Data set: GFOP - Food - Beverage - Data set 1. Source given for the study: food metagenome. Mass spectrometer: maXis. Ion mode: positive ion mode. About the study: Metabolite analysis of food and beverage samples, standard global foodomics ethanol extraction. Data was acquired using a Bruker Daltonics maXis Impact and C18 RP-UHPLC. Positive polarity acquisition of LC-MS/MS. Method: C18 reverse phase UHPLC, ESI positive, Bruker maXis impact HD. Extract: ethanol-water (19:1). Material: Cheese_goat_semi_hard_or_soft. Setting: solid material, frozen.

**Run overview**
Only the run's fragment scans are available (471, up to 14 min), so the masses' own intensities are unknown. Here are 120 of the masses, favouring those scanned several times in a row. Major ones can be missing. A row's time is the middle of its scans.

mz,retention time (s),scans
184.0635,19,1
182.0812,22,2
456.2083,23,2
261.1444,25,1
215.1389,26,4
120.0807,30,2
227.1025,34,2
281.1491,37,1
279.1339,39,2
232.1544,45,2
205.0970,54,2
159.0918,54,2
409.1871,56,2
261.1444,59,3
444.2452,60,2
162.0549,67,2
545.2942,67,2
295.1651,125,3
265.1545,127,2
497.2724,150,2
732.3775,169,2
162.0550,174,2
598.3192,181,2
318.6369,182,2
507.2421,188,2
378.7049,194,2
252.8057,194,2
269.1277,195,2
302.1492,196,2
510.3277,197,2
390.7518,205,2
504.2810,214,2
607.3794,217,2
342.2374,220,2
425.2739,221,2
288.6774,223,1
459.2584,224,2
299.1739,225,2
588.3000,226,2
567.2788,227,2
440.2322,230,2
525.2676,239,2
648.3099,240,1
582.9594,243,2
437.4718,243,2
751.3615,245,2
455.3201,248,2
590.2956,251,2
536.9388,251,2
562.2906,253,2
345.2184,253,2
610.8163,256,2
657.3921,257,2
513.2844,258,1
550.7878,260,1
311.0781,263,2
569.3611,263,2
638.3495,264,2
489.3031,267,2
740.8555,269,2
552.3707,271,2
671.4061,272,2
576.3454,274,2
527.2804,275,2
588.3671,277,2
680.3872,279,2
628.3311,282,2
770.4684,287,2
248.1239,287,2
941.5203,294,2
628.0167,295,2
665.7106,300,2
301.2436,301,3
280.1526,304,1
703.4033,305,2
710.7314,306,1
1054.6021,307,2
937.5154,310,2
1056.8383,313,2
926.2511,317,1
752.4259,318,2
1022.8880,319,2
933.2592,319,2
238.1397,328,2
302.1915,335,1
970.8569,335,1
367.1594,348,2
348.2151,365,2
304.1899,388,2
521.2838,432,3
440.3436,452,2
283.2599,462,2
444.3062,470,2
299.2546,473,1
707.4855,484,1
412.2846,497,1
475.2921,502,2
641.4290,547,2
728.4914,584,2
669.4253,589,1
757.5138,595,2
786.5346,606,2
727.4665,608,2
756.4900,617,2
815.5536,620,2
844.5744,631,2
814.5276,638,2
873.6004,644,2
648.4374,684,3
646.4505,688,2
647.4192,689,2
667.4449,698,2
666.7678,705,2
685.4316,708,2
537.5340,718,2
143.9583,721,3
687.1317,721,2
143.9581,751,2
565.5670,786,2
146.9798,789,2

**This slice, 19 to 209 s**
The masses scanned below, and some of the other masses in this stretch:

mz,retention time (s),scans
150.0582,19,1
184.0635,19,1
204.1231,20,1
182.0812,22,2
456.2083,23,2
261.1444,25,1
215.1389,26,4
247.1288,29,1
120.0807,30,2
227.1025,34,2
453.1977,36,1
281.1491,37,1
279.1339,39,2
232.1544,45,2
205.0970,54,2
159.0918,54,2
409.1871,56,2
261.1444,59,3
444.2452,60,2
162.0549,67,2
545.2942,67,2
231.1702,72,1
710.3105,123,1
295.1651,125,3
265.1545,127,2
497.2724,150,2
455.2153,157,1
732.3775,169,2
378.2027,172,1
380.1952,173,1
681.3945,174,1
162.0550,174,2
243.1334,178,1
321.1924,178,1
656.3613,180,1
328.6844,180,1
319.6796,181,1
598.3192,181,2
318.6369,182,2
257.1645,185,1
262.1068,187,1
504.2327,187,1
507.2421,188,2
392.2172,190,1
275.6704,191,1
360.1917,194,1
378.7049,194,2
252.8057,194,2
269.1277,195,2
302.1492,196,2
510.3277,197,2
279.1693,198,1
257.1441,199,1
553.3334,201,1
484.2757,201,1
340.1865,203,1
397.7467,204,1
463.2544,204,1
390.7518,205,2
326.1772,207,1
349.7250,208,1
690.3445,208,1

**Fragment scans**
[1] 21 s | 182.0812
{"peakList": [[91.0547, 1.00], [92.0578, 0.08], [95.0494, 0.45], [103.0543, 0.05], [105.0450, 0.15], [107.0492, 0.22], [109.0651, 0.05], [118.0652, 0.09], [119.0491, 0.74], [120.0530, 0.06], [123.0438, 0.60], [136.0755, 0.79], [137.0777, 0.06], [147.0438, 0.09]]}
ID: Putatively Tyrosine (C9H11NO3, [M+H]+): C(=O)(O)C(N)Cc1ccc(O)cc1. Belongs to Organic acids and derivatives > Carboxylic acids and derivatives.
Annotated peaks:
  147.0438 C9H7O2+ loss of H2O + NH3
  136.0755 C8H10NO+ tyrosine immonium
  123.0438 C7H7O2+ loss of C2H5NO
  119.0491 C8H7O+ loss of CH5NO2
  118.0652 C8H8N+ loss of CH2O2 + H2O
  109.0651 C7H9O+ (piece *Cc1ccc(O)cc1)
  107.0492 C7H7O+ hydroxybenzyl
  103.0543 C8H7+ loss of CH5NO3
  95.0494 C6H7O+ (piece *c1ccc(O)cc1)
  91.0547 C7H7+ benzyl/tropylium

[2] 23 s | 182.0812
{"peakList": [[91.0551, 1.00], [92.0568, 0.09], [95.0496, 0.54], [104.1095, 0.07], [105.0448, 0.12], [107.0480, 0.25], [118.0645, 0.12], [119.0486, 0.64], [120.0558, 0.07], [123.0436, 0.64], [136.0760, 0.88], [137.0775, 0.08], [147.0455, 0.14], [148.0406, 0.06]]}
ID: Putatively Tyrosine (C9H11NO3, [M+H]+): NC(Cc1ccc(O)cc1)C(=O)O Regioisomers cannot be ruled out by MS2. Belongs to Organic acids and derivatives / Carboxylic acids and derivatives.
Annotated peaks:
  136.0760 C8H10NO+ tyrosine immonium
  123.0436 C7H7O2+ loss of C2H5NO
  119.0486 C8H7O+ loss of CH5NO2
  118.0645 C8H8N+ loss of CH2O2 + H2O
  107.0480 C7H7O+ hydroxybenzyl
  95.0496 C6H7O+ (piece *c1ccc(O)cc1)
  91.0551 C7H7+ benzyl/tropylium

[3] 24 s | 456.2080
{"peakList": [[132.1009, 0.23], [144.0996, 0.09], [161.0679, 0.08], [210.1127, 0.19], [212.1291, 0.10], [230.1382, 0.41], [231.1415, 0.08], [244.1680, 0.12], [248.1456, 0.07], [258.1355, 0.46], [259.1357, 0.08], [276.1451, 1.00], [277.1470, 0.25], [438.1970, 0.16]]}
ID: Likely formula C18H33NO12 ([M+H]+, ion C18H34NO12+). Confidence 0.98.
Annotated peaks:
  438.1970 C18H32NO11+ loss of H2O
  276.1451 C12H22NO6+
  244.1680 C16H22NO+
  230.1382 C11H20NO4+
  212.1291 C11H18NO3+
  210.1127 C11H16NO3+
  132.1009 C6H14NO2+
Ranked candidates for C18H33NO12 [M+H]+:
  CC(C)CC(NCC1(O)OCC(O)C(OC2OC(CO)C(O)C(O)C2O)C1O)C(=O)O 23%
  CC(C)CC(NCC1(O)OC(CO)C(OC2OC(CO)C(O)C(O)C2O)C1O)C(=O)O 13%
  none of these 64%

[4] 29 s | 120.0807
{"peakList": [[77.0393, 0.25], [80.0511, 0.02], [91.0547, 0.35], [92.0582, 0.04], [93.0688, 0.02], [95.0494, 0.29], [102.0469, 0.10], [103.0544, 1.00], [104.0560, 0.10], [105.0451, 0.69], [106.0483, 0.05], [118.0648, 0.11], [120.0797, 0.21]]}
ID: Composition C8H10N+; not identified further. Confidence 1.00.
Annotated peaks:
  120.0797 C8H10N+ (precursor)
  103.0544 C8H7+ loss of NH3
  91.0547 C7H7+ loss of CH3N
  77.0393 C6H5+ loss of C2H5N

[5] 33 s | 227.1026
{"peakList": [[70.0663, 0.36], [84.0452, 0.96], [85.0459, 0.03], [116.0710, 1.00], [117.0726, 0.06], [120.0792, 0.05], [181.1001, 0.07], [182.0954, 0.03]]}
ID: Tentatively PyroGlu-Pro, O=C1CCC(C(=O)N2CCCC2C(=O)O)N1 or a related isomer (C10H14N2O4, [M+H]+). Confidence 0.58. Likely class: Carboxylic acids and derivatives.
Annotated peaks:
  116.0710 C5H10NO2+
  84.0452 C4H6NO+

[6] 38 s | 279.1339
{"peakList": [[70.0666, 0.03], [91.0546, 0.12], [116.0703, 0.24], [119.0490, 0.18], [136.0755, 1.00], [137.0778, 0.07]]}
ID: Putatively tyrosyl-proline (C14H18N2O4, [M+H]+): C1CC(C(=O)O)N(C(=O)C(N)Cc2ccc(O)cc2)C1. Class: Organic acids and derivatives > Carboxylic acids and derivatives.
Annotated peaks:
  136.0755 C8H10NO+ tyrosine immonium
  119.0490 C8H7O+
  116.0703 C5H10NO2+ (piece *N1CCCC1C(=O)O)
  91.0546 C7H7+ benzyl/tropylium

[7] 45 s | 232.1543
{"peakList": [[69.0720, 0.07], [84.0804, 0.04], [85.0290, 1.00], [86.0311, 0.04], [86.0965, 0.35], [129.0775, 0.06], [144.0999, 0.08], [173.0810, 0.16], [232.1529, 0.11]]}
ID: Composition C11H22NO4+; not identified further. Confidence 1.00. Likely class: Fatty Acyls.
Annotated peaks:
  232.1529 C11H22NO4+ (precursor)
  173.0810 C8H13O4+ loss of C3H9N
  86.0965 C5H12N+
  85.0290 C4H5O2+

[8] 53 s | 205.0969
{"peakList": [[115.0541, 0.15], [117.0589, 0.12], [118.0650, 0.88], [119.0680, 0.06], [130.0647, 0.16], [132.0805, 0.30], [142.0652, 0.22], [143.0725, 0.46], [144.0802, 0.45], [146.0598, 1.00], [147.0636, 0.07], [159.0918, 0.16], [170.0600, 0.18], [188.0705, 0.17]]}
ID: Neutral formula C11H12N2O2 ([M+H]+); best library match Tryptophan, SMILES c12ccccc1c(CC(N)C(=O)O)c[nH]2. Belongs to Indoles and derivatives.
Annotated peaks:
  188.0705 C11H10NO2+ loss of NH3
  170.0600 C11H8NO+ loss of H2O + NH3
  159.0918 C10H11N2+ tryptophan immonium
  146.0598 C9H8NO+ loss of C2H5NO
  144.0802 C10H10N+ loss of CH3NO2
  143.0725 C10H9N+•
  142.0652 C10H8N+ loss of CH5NO2
  132.0805 C9H10N+ (piece *Cc1c[nH]c2ccccc12)
  130.0647 C9H8N+ indolylmethyl (quinolinium)
  118.0650 C8H8N+ (piece *c1c[nH]c2ccccc12)
  115.0541 C9H7+ loss of C2H6N2O2

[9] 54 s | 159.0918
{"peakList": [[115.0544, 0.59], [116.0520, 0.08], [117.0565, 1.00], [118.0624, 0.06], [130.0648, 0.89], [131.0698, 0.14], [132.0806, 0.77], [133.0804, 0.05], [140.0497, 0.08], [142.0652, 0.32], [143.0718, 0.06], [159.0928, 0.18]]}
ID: Likely formula C10H10N2 ([M+H]+, ion C10H11N2+). Confidence 0.94. Likely class: Indoles and derivatives.
Annotated peaks:
  159.0928 C10H11N2+ (precursor)
  142.0652 C10H8N+ loss of NH3
  132.0806 C9H10N+ loss of HCN
  130.0648 C9H8N+ loss of CH3N
  117.0565 C8H7N+•
  115.0544 C9H7+ loss of CH4N2
Ranked candidates for C10H10N2 [M+H]+:
  1,2,3,4-tetrahydropyrrolo[2,3-b]indole, c1ccc2c3c([nH]c2c1)NCC3 39%
  3-(aziridin-2-yl)-1H-indole, c1ccc2c(C3CN3)c[nH]c2c1 10%
  2-(1H-indol-3-yl)ethanimine, N=CCc1c[nH]c2ccccc12 6%
  none of these 45%

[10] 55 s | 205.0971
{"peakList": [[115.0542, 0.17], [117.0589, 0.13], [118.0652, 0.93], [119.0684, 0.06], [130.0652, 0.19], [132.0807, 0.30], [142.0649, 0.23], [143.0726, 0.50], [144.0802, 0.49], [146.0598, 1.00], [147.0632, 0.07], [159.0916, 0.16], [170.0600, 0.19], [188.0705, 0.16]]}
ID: Neutral formula C11H12N2O2 ([M+H]+); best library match Tryptophan, SMILES NC(Cc1c[nH]c2ccccc12)C(=O)O. Class: Indoles and derivatives.
Annotated peaks:
  188.0705 C11H10NO2+ loss of NH3
  170.0600 C11H8NO+ loss of H2O + NH3
  159.0916 C10H11N2+ tryptophan immonium
  146.0598 C9H8NO+ loss of C2H5NO
  144.0802 C10H10N+ loss of CH3NO2
  143.0726 C10H9N+•
  142.0649 C10H8N+ loss of CH5NO2
  132.0807 C9H10N+ (piece *Cc1c[nH]c2ccccc12)
  130.0652 C9H8N+ indolylmethyl (quinolinium)
  118.0652 C8H8N+ (piece *c1c[nH]c2ccccc12)
  115.0542 C9H7+ loss of C2H6N2O2

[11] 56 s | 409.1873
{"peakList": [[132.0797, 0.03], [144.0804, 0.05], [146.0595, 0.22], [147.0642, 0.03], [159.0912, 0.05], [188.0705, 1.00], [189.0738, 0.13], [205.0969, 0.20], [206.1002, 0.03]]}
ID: Elutes with scan 8, and together they fit one molecule, C11H12N2O2, as [M+H]+ there and [2M+H]+ here. The ion is then C22H25N4O4+.
Annotated peaks:
  205.0969 C11H13N2O2+
  188.0705 C11H10NO2+
  159.0912 C10H11N2+
  146.0595 C9H8NO+
  144.0804 C10H10N+

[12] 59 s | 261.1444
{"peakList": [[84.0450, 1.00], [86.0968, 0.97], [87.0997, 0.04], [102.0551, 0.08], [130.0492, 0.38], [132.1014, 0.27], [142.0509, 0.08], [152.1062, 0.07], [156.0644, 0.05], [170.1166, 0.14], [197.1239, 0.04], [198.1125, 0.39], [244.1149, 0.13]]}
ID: Neutral formula C11H20N2O5 ([M+H]+); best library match gamma-Glutamylleucine, SMILES C(CC(=O)NC(CC(C)C)C(=O)O)C(N)C(=O)O. Regioisomers cannot be ruled out by MS2. (Organic acids and derivatives > Carboxylic acids and derivatives).
Annotated peaks:
  198.1125 C10H16NO3+ loss of CH5NO2
  170.1166 C9H16NO2+ loss of C2H5NO3
  152.1062 C9H14NO+
  132.1014 C6H14NO2+
  130.0492 C5H8NO3+
  86.0968 C5H12N+
  84.0450 C4H6NO+

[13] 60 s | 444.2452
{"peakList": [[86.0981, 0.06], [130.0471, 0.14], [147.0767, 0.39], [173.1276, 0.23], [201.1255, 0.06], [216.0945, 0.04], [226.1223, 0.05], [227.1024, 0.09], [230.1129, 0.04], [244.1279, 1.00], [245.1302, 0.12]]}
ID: Likely formula C19H33N5O7 ([M+H]+, ion C19H34N5O7+). Confidence 1.00.
Annotated peaks:
  244.1279 C10H18N3O4+
  230.1129 C9H16N3O4+
  227.1024 C10H15N2O4+
  226.1223 C15H16NO+
  173.1276 C8H17N2O2+
  147.0767 C5H11N2O3+
Ranked candidates for C19H33N5O7 [M+H]+:
  CCC(C)C(NC(=O)C(N)CO)C(=O)N1CCCC1C(=O)NC(CCC(N)=O)C(=O)O (in silico) 13%
  CC(C)CC(NC(=O)C(N)CO)C(=O)N1CCCC1C(=O)NC(CCC(N)=O)C(=O)O (in silico) 6%
  none of these 81%

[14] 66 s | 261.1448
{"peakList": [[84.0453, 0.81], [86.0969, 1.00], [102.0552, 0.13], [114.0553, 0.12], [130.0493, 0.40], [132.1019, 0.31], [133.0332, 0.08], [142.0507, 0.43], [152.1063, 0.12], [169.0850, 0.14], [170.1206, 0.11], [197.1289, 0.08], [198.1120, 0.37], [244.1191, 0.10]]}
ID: [M+H]+ of C11H20N2O5: gamma-Glutamylleucine, CC(C)CC(NC(=O)CCC(N)C(=O)O)C(=O)O, or an isomer much like it. Confidence 0.91. Likely class: Carboxylic acids and derivatives.
Annotated peaks:
  244.1191 C11H18NO5+ loss of NH3
  198.1120 C10H16NO3+ loss of CH5NO2
  197.1289 C10H17N2O2+ loss of CH2O2 + H2O
  169.0850 C9H13O3+ loss of C2H8N2O2
  152.1063 C9H14NO+
  142.0507 C6H8NO3+
  132.1019 C6H14NO2+
  130.0493 C5H8NO3+
  114.0553 C5H8NO2+
  102.0552 C4H8NO2+
  86.0969 C5H12N+
  84.0453 C4H6NO+
Ranked candidates for C11H20N2O5 [M+H]+:
  gamma-Glutamylleucine, CC(C)CC(NC(=O)CCC(N)C(=O)O)C(=O)O 48%
  gamma-Glu-Ile, CCC(C)C(NC(=O)CCC(N)C(=O)O)C(=O)O 5%
  CC(C)CC(NC(CCC(N)=O)C(=O)O)C(=O)O 4%
  Glu-Leu, CC(C)CC(NC(=O)C(N)CCC(=O)O)C(=O)O 3%
  none of these 40%

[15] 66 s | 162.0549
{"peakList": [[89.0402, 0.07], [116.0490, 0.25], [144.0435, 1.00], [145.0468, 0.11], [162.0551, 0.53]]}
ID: Likely formula C9H7NO2 ([M+H]+, ion C9H8NO2+). Confidence 1.00.
Annotated peaks:
  162.0551 C9H8NO2+ (precursor)
  144.0435 C9H6NO+ loss of H2O
  116.0490 C8H6N+ loss of CH2O2
Ranked candidates for C9H7NO2 [M+H]+:
  2,4-Quinolinediol, Oc1cc(O)c2ccccc2n1 11%
  2,8-Quinolinediol, O=c1ccc2cccc(O)c2[nH]1 6%
  quinoline-2,6-diol, Oc1ccc2nc(O)ccc2c1 4%
  7-hydroxy-1H-quinolin-2-one, O=c1ccc2ccc(O)cc2[nH]1 4%
  none of these 75%

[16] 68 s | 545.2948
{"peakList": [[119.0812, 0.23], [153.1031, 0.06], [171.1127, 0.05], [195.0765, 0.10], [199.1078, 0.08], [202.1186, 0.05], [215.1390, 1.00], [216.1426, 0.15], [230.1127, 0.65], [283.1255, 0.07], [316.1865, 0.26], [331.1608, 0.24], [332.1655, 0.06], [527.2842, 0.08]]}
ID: Likely formula C23H40N6O9 ([M+H]+, ion C23H41N6O9+). Confidence 0.98. Likely class: Carboxylic acids and derivatives.
Annotated peaks:
  527.2842 C23H39N6O8+ loss of H2O
  331.1608 C13H23N4O6+
  316.1865 C14H26N3O5+
  230.1127 C9H16N3O4+
  215.1390 C10H19N2O3+
  202.1186 C8H16N3O3+
  199.1078 C9H15N2O3+
  195.0765 C9H11N2O3+
  171.1127 C8H15N2O2+
  153.1031 C8H13N2O+
  119.0812 C4H11N2O2+
Ranked candidates for C23H40N6O9 [M+H]+:
  CC(C)C(NC(=O)C1CCCN1C(=O)C(NC(=O)C(CCC(N)=O)NC(=O)C(N)C(C)O)C(C)O)C(=O)O (in silico) 22%
  none of these 78%

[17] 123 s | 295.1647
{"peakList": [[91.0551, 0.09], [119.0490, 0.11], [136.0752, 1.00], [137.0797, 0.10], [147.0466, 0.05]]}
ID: [M+H]+ of C15H22N2O4: H-Tyr-Leu-OH, CC(C)CC(NC(=O)C(N)Cc1ccc(O)cc1)C(=O)O, or an isomer much like it. Confidence 0.95. Likely class: Carboxylic acids and derivatives.
Annotated peaks:
  136.0752 C8H10NO+
  119.0490 C8H7O+
  91.0551 C7H7+
Ranked candidates for C15H22N2O4 [M+H]+:
  H-Tyr-Leu-OH, CC(C)CC(NC(=O)C(N)Cc1ccc(O)cc1)C(=O)O 41%
  H-Tyr-Ile-OH, CCC(C)C(NC(=O)C(N)Cc1ccc(O)cc1)C(=O)O 9%
  none of these 50%

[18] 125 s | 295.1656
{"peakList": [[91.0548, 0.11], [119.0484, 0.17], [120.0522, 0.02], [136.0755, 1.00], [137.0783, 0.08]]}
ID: [M+H]+ of C15H22N2O4: H-Tyr-Leu-OH, CC(C)CC(NC(=O)C(N)Cc1ccc(O)cc1)C(=O)O, or an isomer much like it. Confidence 0.95. Likely class: Carboxylic acids and derivatives.
Annotated peaks:
  136.0755 C8H10NO+
  119.0484 C8H7O+
  91.0548 C7H7+
Ranked candidates for C15H22N2O4 [M+H]+:
  H-Tyr-Leu-OH, CC(C)CC(NC(=O)C(N)Cc1ccc(O)cc1)C(=O)O 41%
  H-Tyr-Ile-OH, CCC(C)C(NC(=O)C(N)Cc1ccc(O)cc1)C(=O)O 9%
  none of these 50%

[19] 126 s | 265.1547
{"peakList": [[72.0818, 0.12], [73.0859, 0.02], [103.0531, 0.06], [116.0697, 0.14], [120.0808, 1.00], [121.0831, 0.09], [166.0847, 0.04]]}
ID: Likely formula C14H20N2O3 ([M+H]+, ion C14H21N2O3+). Confidence 0.98. Likely class: Carboxylic acids and derivatives.
Annotated peaks:
  120.0808 C8H10N+
  116.0697 C5H10NO2+
  103.0531 C8H7+
  72.0818 C4H10N+
Ranked candidates for C14H20N2O3 [M+H]+:
  Valylphenylalanine, CC(C)C(N)C(=O)NC(Cc1ccccc1)C(=O)O 10%
  none of these 90%

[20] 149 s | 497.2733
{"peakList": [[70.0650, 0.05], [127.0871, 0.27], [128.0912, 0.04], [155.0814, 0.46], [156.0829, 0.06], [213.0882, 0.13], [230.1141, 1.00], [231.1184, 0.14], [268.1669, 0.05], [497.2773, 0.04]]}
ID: Tentatively CCC(C)C(NC(=O)C1CCCN1C(=O)CN)C(=O)N1CCCC1C(=O)NC(CC(N)=O)C(=O)O or a related isomer (C22H36N6O7, [M+H]+). Confidence 0.52. Likely class: Polypeptides.
Annotated peaks:
  230.1141 C9H16N3O4+
  155.0814 C7H11N2O2+
  127.0871 C6H11N2O+
  70.0650 C4H8N+

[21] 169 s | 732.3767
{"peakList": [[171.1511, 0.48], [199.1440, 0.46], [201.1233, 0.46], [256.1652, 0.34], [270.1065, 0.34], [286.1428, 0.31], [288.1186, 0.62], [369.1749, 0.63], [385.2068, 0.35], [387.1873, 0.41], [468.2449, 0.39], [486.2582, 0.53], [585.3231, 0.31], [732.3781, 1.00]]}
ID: Likely formula C31H53N7O13 ([M+H]+, ion C31H54N7O13+). Confidence 0.79.
Annotated peaks:
  732.3781 C31H54N7O13+ (precursor)
  486.2582 C21H36N5O8+
  256.1652 C12H22N3O3+
  201.1233 C9H17N2O3+
  199.1440 C10H19N2O2+
Ranked candidates for C31H53N7O13 [M+H]+:
  CC(C)C(N)C(=O)NC(C(=O)NCC(=O)NC(CCC(=O)O)C(=O)NC(C(=O)NC(C(=O)NC(CCC(=O)O)C(=O)O)C(C)C)C(C)O)C(C)C (in silico) 17%
  none of these 83%

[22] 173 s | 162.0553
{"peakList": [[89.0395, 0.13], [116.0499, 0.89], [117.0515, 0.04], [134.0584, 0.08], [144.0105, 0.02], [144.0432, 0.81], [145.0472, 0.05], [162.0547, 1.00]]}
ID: Likely formula C9H7NO2 ([M+H]+, ion C9H8NO2+). Confidence 0.98.
Annotated peaks:
  162.0547 C9H8NO2+ (precursor)
  144.0432 C9H6NO+ loss of H2O
  116.0499 C8H6N+ loss of CH2O2
  89.0395 C7H5+ loss of C2H3NO2
Ranked candidates for C9H7NO2 [M+H]+:
  2,4-Quinolinediol, Oc1cc(O)c2ccccc2n1 11%
  2,8-Quinolinediol, O=c1ccc2cccc(O)c2[nH]1 6%
  quinoline-2,6-diol, Oc1ccc2nc(O)ccc2c1 4%
  7-hydroxy-1H-quinolin-2-one, O=c1ccc2ccc(O)cc2[nH]1 4%
  none of these 75%

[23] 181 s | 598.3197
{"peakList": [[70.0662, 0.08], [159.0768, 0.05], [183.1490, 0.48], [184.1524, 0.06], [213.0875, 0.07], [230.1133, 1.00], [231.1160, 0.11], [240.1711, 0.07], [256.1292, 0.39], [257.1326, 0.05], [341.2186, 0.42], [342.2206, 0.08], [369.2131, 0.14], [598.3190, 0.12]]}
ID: Likely formula C26H43N7O9 ([M+H]+, ion C26H44N7O9+). Confidence 0.97. Likely class: Polypeptides.
Annotated peaks:
  598.3190 C26H44N7O9+ (precursor)
  240.1711 C12H22N3O2+
  183.1490 C10H19N2O+
  159.0768 C6H11N2O3+
  70.0662 C4H8N+
Ranked candidates for C26H43N7O9 [M+H]+:
  CCC(C)C(NC(=O)C1CCCN1C(=O)CNC(=O)C(N)C(C)O)C(=O)N1CCCC1C(=O)NC(CC(N)=O)C(=O)O (in silico) 15%
  none of these 85%

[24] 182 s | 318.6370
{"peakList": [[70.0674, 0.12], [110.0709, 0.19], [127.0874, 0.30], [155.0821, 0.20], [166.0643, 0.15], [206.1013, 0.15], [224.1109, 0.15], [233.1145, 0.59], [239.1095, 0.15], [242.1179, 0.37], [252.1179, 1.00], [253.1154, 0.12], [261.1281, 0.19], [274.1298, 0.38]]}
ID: Formula: undetermined. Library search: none.

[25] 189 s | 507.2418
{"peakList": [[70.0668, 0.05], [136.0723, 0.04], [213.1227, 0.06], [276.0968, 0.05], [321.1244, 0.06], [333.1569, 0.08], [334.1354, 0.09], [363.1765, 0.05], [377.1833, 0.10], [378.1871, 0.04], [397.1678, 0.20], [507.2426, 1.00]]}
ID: Ion formula probably C22H36N4NaO8+. A better scan would help confirm this. Confidence 0.84.
Annotated peaks:
  507.2426 C22H36N4NaO8+ (precursor)
  397.1678 C15H26N4NaO7+
  334.1354 C14H21N3NaO5+
  213.1227 C10H17N2O3+

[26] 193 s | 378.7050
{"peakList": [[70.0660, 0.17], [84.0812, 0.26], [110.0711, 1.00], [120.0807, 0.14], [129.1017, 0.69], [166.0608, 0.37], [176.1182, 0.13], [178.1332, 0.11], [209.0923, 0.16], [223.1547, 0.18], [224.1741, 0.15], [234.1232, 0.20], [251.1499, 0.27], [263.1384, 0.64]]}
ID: Small ions: 120.0807 C8H10N+, 84.0812 C5H10N+, 70.0660 C4H8N+. Often a marker: 84.0812 (lysine or pipecolate immonium), 70.0660 (proline immonium); isomers are possible. Formula: undetermined. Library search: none.

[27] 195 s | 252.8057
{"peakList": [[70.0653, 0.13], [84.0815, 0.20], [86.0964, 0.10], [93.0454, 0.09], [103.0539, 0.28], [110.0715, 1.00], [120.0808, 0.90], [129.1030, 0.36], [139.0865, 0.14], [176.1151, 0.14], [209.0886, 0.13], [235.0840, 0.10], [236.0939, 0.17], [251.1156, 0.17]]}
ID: Formula: undetermined. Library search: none.

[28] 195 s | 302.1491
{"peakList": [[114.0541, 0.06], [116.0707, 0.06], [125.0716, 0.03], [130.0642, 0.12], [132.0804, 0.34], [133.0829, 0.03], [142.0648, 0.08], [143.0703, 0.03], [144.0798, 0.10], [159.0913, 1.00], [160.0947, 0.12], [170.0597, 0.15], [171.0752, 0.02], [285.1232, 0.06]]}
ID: Formula C16H19N3O3, ion [M+H]+. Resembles trp-pro (NC(Cc1c[nH]c2ccccc12)C(=O)N1CCCC1C(=O)O) but not peak for peak; possibly an isomer. Belongs to Carboxylic acids and derivatives.
Annotated peaks:
  285.1232 C16H17N2O3+ loss of NH3
  170.0597 C11H8NO+
  159.0913 C10H11N2+
  144.0798 C10H10N+
  132.0804 C9H10N+

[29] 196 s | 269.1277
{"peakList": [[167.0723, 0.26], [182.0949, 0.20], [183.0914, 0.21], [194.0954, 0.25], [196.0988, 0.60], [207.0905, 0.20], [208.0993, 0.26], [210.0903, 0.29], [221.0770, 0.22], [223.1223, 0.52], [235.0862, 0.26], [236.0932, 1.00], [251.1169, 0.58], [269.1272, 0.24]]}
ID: Likely formula C16H16N2O2 ([M+H]+, ion C16H17N2O2+). Confidence 0.97.
Annotated peaks:
  269.1272 C16H17N2O2+ (precursor)
  251.1169 C16H15N2O+ loss of H2O
  236.0932 C15H12N2O+•
  235.0862 C15H11N2O+
  223.1223 C15H15N2+ loss of CH2O2
  210.0903 C14H12NO+ loss of C2H5NO
  208.0993 C14H12N2+•
  207.0905 C14H11N2+ loss of C2H6O2
  196.0988 C13H12N2+•
  194.0954 C14H12N+ loss of C2H5NO2
  183.0914 C12H11N2+ loss of C4H6O2
  182.0949 C13H12N+ loss of C3H5NO2
  167.0723 C12H9N+•
Ranked candidates for C16H16N2O2 [M+H]+:
  Rugulovasine B, CNC1Cc2c[nH]c3cccc(c23)C12C=C(C)C(=O)O2 29%
  CC1=CC2(O)c3cccc4[nH]cc(c34)CC2N(C)C1=O 8%
  none of these 63%

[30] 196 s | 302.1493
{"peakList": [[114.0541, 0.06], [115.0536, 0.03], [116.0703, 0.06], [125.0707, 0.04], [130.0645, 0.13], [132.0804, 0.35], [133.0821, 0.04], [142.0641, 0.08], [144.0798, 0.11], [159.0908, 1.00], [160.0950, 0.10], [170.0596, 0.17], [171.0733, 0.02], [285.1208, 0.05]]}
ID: Tentative: trp-pro (C16H19N3O3, [M+H]+), NC(Cc1c[nH]c2ccccc12)C(=O)N1CCCC1C(=O)O, or a close isomer. Belongs to Carboxylic acids and derivatives.
Annotated peaks:
  285.1208 C16H17N2O3+ loss of NH3
  170.0596 C11H8NO+
  159.0908 C10H11N2+
  144.0798 C10H10N+
  132.0804 C9H10N+

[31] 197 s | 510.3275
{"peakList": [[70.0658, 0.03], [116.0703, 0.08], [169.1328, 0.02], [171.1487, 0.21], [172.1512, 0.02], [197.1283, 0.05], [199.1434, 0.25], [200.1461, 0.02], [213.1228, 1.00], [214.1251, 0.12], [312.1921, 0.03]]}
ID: [M+H]+ of C25H43N5O6; probably CC(C)C(N)C(=O)NC(C(=O)NC(C(=O)N1CCCC1C(=O)N1CCCC1C(=O)O)C(C)C)C(C)C or a near isomer. Confidence 0.78. Likely class: Polypeptides.
Annotated peaks:
  213.1228 C10H17N2O3+
  199.1434 C10H19N2O2+
  197.1283 C10H17N2O2+
  171.1487 C9H19N2O+
  116.0703 C5H10NO2+

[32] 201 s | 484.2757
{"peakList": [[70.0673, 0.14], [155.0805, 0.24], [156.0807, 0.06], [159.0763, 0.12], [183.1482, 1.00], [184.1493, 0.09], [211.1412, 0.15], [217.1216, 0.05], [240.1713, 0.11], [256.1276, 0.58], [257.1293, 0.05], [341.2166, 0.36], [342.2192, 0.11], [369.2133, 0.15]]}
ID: Likely formula C22H37N5O7 ([M+H]+, ion C22H38N5O7+). Confidence 0.99. Likely class: Polypeptides.
Annotated peaks:
  369.2133 C17H29N4O5+
  341.2166 C16H29N4O4+
  256.1276 C11H18N3O4+
  240.1713 C12H22N3O2+
  217.1216 C14H17O2+
  211.1412 C6H19N4O4+
  183.1482 C10H19N2O+
  159.0763 C6H11N2O3+
  156.0807 C11H10N+
  155.0805 C7H11N2O2+

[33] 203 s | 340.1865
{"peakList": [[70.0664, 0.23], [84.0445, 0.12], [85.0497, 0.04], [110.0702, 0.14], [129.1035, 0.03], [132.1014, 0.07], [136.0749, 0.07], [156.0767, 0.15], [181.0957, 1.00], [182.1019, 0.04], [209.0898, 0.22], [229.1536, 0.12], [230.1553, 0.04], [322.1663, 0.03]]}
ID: Likely formula C16H25N3O5 ([M+H]+, ion C16H26N3O5+). Confidence 0.94. Likely class: Polypeptides.
Annotated peaks:
  229.1536 C11H21N2O3+
  181.0957 C9H13N2O2+
  156.0767 C6H10N3O2+
  136.0749 C8H10NO+
  132.1014 C6H14NO2+
  110.0702 C5H8N3+
  84.0445 C4H6NO+
Ranked candidates for C16H25N3O5 [M+H]+:
  CCC(C)C(NC(=O)C1CCCN1C(=O)C1CCC(=O)N1)C(=O)O (in silico) 6%
  CC(C)CC(NC(=O)C1CCCN1C(=O)C1CCC(=O)N1)C(=O)O (in silico) 4%
  none of these 90%

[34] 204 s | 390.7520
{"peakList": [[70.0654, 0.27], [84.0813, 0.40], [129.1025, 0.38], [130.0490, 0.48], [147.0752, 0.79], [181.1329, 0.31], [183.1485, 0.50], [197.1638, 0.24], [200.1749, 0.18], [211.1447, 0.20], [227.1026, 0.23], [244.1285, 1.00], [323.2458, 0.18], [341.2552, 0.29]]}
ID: Small ions: 147.0752 C5H11N2O3+, 129.1025 C6H13N2O+, 84.0813 C5H10N+, 70.0654 C4H8N+. Often a marker: 84.0813 (lysine or pipecolate immonium), 70.0654 (proline immonium); isomers are possible. Formula: undetermined. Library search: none.

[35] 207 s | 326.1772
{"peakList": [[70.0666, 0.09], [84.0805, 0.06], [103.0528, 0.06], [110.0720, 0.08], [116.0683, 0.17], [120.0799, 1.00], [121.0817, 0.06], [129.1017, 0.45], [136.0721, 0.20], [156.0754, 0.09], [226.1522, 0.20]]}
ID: FA 11:4 amide of phenylalanine, C20H23NO3, [M+H]+ (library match). (N-acyl amide).
Annotated peaks:
  120.0799 C8H10N+
  84.0805 C5H10N+

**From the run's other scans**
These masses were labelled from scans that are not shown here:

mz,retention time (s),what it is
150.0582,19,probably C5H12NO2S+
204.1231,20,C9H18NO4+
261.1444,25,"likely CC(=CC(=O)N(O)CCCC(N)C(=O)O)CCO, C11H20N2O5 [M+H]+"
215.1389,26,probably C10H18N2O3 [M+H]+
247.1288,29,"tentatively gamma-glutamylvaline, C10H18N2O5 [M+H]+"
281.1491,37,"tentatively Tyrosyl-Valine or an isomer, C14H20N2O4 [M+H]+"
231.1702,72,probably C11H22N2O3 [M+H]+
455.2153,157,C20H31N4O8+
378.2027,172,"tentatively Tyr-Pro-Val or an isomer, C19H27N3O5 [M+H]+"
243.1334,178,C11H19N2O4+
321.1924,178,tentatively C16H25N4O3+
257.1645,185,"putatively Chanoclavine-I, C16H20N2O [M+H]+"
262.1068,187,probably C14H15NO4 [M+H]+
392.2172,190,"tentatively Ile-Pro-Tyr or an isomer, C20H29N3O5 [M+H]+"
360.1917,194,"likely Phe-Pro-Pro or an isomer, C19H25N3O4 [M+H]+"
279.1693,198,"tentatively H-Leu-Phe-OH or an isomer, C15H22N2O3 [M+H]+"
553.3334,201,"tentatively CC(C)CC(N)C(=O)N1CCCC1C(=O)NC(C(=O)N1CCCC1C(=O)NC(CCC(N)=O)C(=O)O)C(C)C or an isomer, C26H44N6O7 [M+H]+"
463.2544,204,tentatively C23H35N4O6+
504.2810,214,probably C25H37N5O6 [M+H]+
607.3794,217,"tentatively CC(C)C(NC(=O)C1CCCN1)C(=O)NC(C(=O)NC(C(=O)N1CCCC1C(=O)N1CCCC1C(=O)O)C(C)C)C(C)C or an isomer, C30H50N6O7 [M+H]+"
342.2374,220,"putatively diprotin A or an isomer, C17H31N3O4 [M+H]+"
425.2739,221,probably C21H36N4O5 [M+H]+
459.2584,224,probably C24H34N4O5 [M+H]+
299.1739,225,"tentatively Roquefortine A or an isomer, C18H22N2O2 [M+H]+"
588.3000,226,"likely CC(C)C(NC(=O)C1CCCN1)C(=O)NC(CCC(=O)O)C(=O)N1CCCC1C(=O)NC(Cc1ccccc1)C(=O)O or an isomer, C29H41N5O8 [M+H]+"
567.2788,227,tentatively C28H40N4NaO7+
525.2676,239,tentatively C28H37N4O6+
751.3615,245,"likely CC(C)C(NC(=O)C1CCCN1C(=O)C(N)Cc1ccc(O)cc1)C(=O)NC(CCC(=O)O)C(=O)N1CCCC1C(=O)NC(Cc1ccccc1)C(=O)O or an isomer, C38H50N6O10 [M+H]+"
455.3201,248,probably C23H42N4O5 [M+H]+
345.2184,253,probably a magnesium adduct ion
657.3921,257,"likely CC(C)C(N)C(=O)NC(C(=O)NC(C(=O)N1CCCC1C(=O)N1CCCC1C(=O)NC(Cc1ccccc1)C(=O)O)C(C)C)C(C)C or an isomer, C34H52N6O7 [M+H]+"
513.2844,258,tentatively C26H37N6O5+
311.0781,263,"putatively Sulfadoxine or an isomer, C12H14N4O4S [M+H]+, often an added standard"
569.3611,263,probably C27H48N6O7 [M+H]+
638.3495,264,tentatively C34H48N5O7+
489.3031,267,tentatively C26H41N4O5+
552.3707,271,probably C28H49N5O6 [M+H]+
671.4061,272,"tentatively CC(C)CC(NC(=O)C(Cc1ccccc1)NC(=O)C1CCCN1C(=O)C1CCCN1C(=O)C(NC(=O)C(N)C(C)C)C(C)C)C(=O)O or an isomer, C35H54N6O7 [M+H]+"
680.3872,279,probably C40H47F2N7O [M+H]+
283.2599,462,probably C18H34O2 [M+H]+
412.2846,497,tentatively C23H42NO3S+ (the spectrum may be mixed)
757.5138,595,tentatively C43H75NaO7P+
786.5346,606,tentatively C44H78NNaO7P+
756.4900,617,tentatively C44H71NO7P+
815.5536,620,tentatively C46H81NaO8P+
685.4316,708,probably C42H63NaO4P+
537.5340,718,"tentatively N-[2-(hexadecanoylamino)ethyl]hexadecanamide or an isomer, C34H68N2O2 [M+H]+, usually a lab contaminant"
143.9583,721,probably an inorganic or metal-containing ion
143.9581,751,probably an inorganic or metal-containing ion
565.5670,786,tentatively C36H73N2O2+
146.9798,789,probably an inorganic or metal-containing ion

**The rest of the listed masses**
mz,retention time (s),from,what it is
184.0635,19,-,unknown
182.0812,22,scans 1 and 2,"putatively Tyrosine, C9H11NO3 [M+H]+"
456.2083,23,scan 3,probably C18H33NO12 [M+H]+
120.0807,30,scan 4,C8H10N+
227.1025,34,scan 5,"tentatively PyroGlu-Pro or an isomer, C10H14N2O4 [M+H]+"
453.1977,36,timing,probably [2M+H]+ of the molecule that gives 227.1025 (tentatively PyroGlu-Pro or an isomer)
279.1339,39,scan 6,"putatively tyrosyl-proline, C14H18N2O4 [M+H]+"
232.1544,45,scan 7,C11H22NO4+
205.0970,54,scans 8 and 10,"putatively Tryptophan, C11H12N2O2 [M+H]+"
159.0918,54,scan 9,probably C10H10N2 [M+H]+
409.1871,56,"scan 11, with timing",probably [2M+H]+ of the molecule that gives 205.0970 (putatively Tryptophan)
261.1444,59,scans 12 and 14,"putatively gamma-Glutamylleucine or an isomer, C11H20N2O5 [M+H]+"
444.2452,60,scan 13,probably C19H33N5O7 [M+H]+
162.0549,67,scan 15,probably C9H7NO2 [M+H]+
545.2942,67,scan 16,probably C23H40N6O9 [M+H]+
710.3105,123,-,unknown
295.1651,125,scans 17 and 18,"H-Tyr-Leu-OH or an isomer, C15H22N2O4 [M+H]+"
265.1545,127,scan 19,probably C14H20N2O3 [M+H]+
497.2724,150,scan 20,"tentatively CCC(C)C(NC(=O)C1CCCN1C(=O)CN)C(=O)N1CCCC1C(=O)NC(CC(N)=O)C(=O)O or an isomer, C22H36N6O7 [M+H]+"
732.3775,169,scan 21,probably C31H53N7O13 [M+H]+
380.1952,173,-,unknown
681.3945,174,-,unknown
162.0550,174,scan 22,probably C9H7NO2 [M+H]+
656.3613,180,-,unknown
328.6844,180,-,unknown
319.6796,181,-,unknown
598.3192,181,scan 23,probably C26H43N7O9 [M+H]+
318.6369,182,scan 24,unknown
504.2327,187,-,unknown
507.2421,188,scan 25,tentatively C22H36N4NaO8+
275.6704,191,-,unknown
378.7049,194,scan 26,unknown
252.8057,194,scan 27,unknown
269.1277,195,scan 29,probably C16H16N2O2 [M+H]+
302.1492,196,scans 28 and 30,"tentatively trp-pro or an isomer, C16H19N3O3 [M+H]+"
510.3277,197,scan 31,"likely CC(C)C(N)C(=O)NC(C(=O)NC(C(=O)N1CCCC1C(=O)N1CCCC1C(=O)O)C(C)C)C(C)C or an isomer, C25H43N5O6 [M+H]+"
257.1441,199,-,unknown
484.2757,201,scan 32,probably C22H37N5O7 [M+H]+
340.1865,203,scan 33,probably C16H25N3O5 [M+H]+
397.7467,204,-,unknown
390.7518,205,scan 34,unknown
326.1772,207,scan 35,"putatively FA 11:4 amide of phenylalanine, C20H23NO3 [M+H]+"
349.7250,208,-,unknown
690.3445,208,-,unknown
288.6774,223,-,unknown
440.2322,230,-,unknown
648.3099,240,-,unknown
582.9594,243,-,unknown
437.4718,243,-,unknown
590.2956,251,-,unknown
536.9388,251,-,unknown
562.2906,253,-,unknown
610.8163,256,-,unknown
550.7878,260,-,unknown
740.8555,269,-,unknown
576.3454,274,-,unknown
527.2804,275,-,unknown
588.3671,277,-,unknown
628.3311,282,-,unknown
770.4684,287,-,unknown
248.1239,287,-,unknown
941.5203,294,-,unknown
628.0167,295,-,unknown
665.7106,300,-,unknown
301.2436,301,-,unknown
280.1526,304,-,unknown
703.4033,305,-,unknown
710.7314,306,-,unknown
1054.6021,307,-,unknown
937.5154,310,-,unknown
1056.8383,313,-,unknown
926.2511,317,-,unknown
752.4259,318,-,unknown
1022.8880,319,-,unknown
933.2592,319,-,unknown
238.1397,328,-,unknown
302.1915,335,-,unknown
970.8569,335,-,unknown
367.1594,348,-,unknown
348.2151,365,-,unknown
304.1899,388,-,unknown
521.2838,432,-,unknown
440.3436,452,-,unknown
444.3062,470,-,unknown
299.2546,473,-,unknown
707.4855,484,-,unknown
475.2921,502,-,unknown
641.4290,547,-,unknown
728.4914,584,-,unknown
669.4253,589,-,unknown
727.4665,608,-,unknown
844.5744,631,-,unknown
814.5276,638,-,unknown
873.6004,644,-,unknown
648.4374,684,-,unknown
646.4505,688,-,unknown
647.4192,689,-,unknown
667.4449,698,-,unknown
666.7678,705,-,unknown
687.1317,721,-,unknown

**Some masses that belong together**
- At 34 s, 2 masses probably come from one molecule, tentatively PyroGlu-Pro or an isomer (C10H14N2O4): 227.1025 [M+H]+ and 453.1977 [2M+H]+.
- At 54 s, 2 masses probably come from one molecule, putatively Tryptophan (C11H12N2O2): 205.0970 [M+H]+ and 409.1871 [2M+H]+.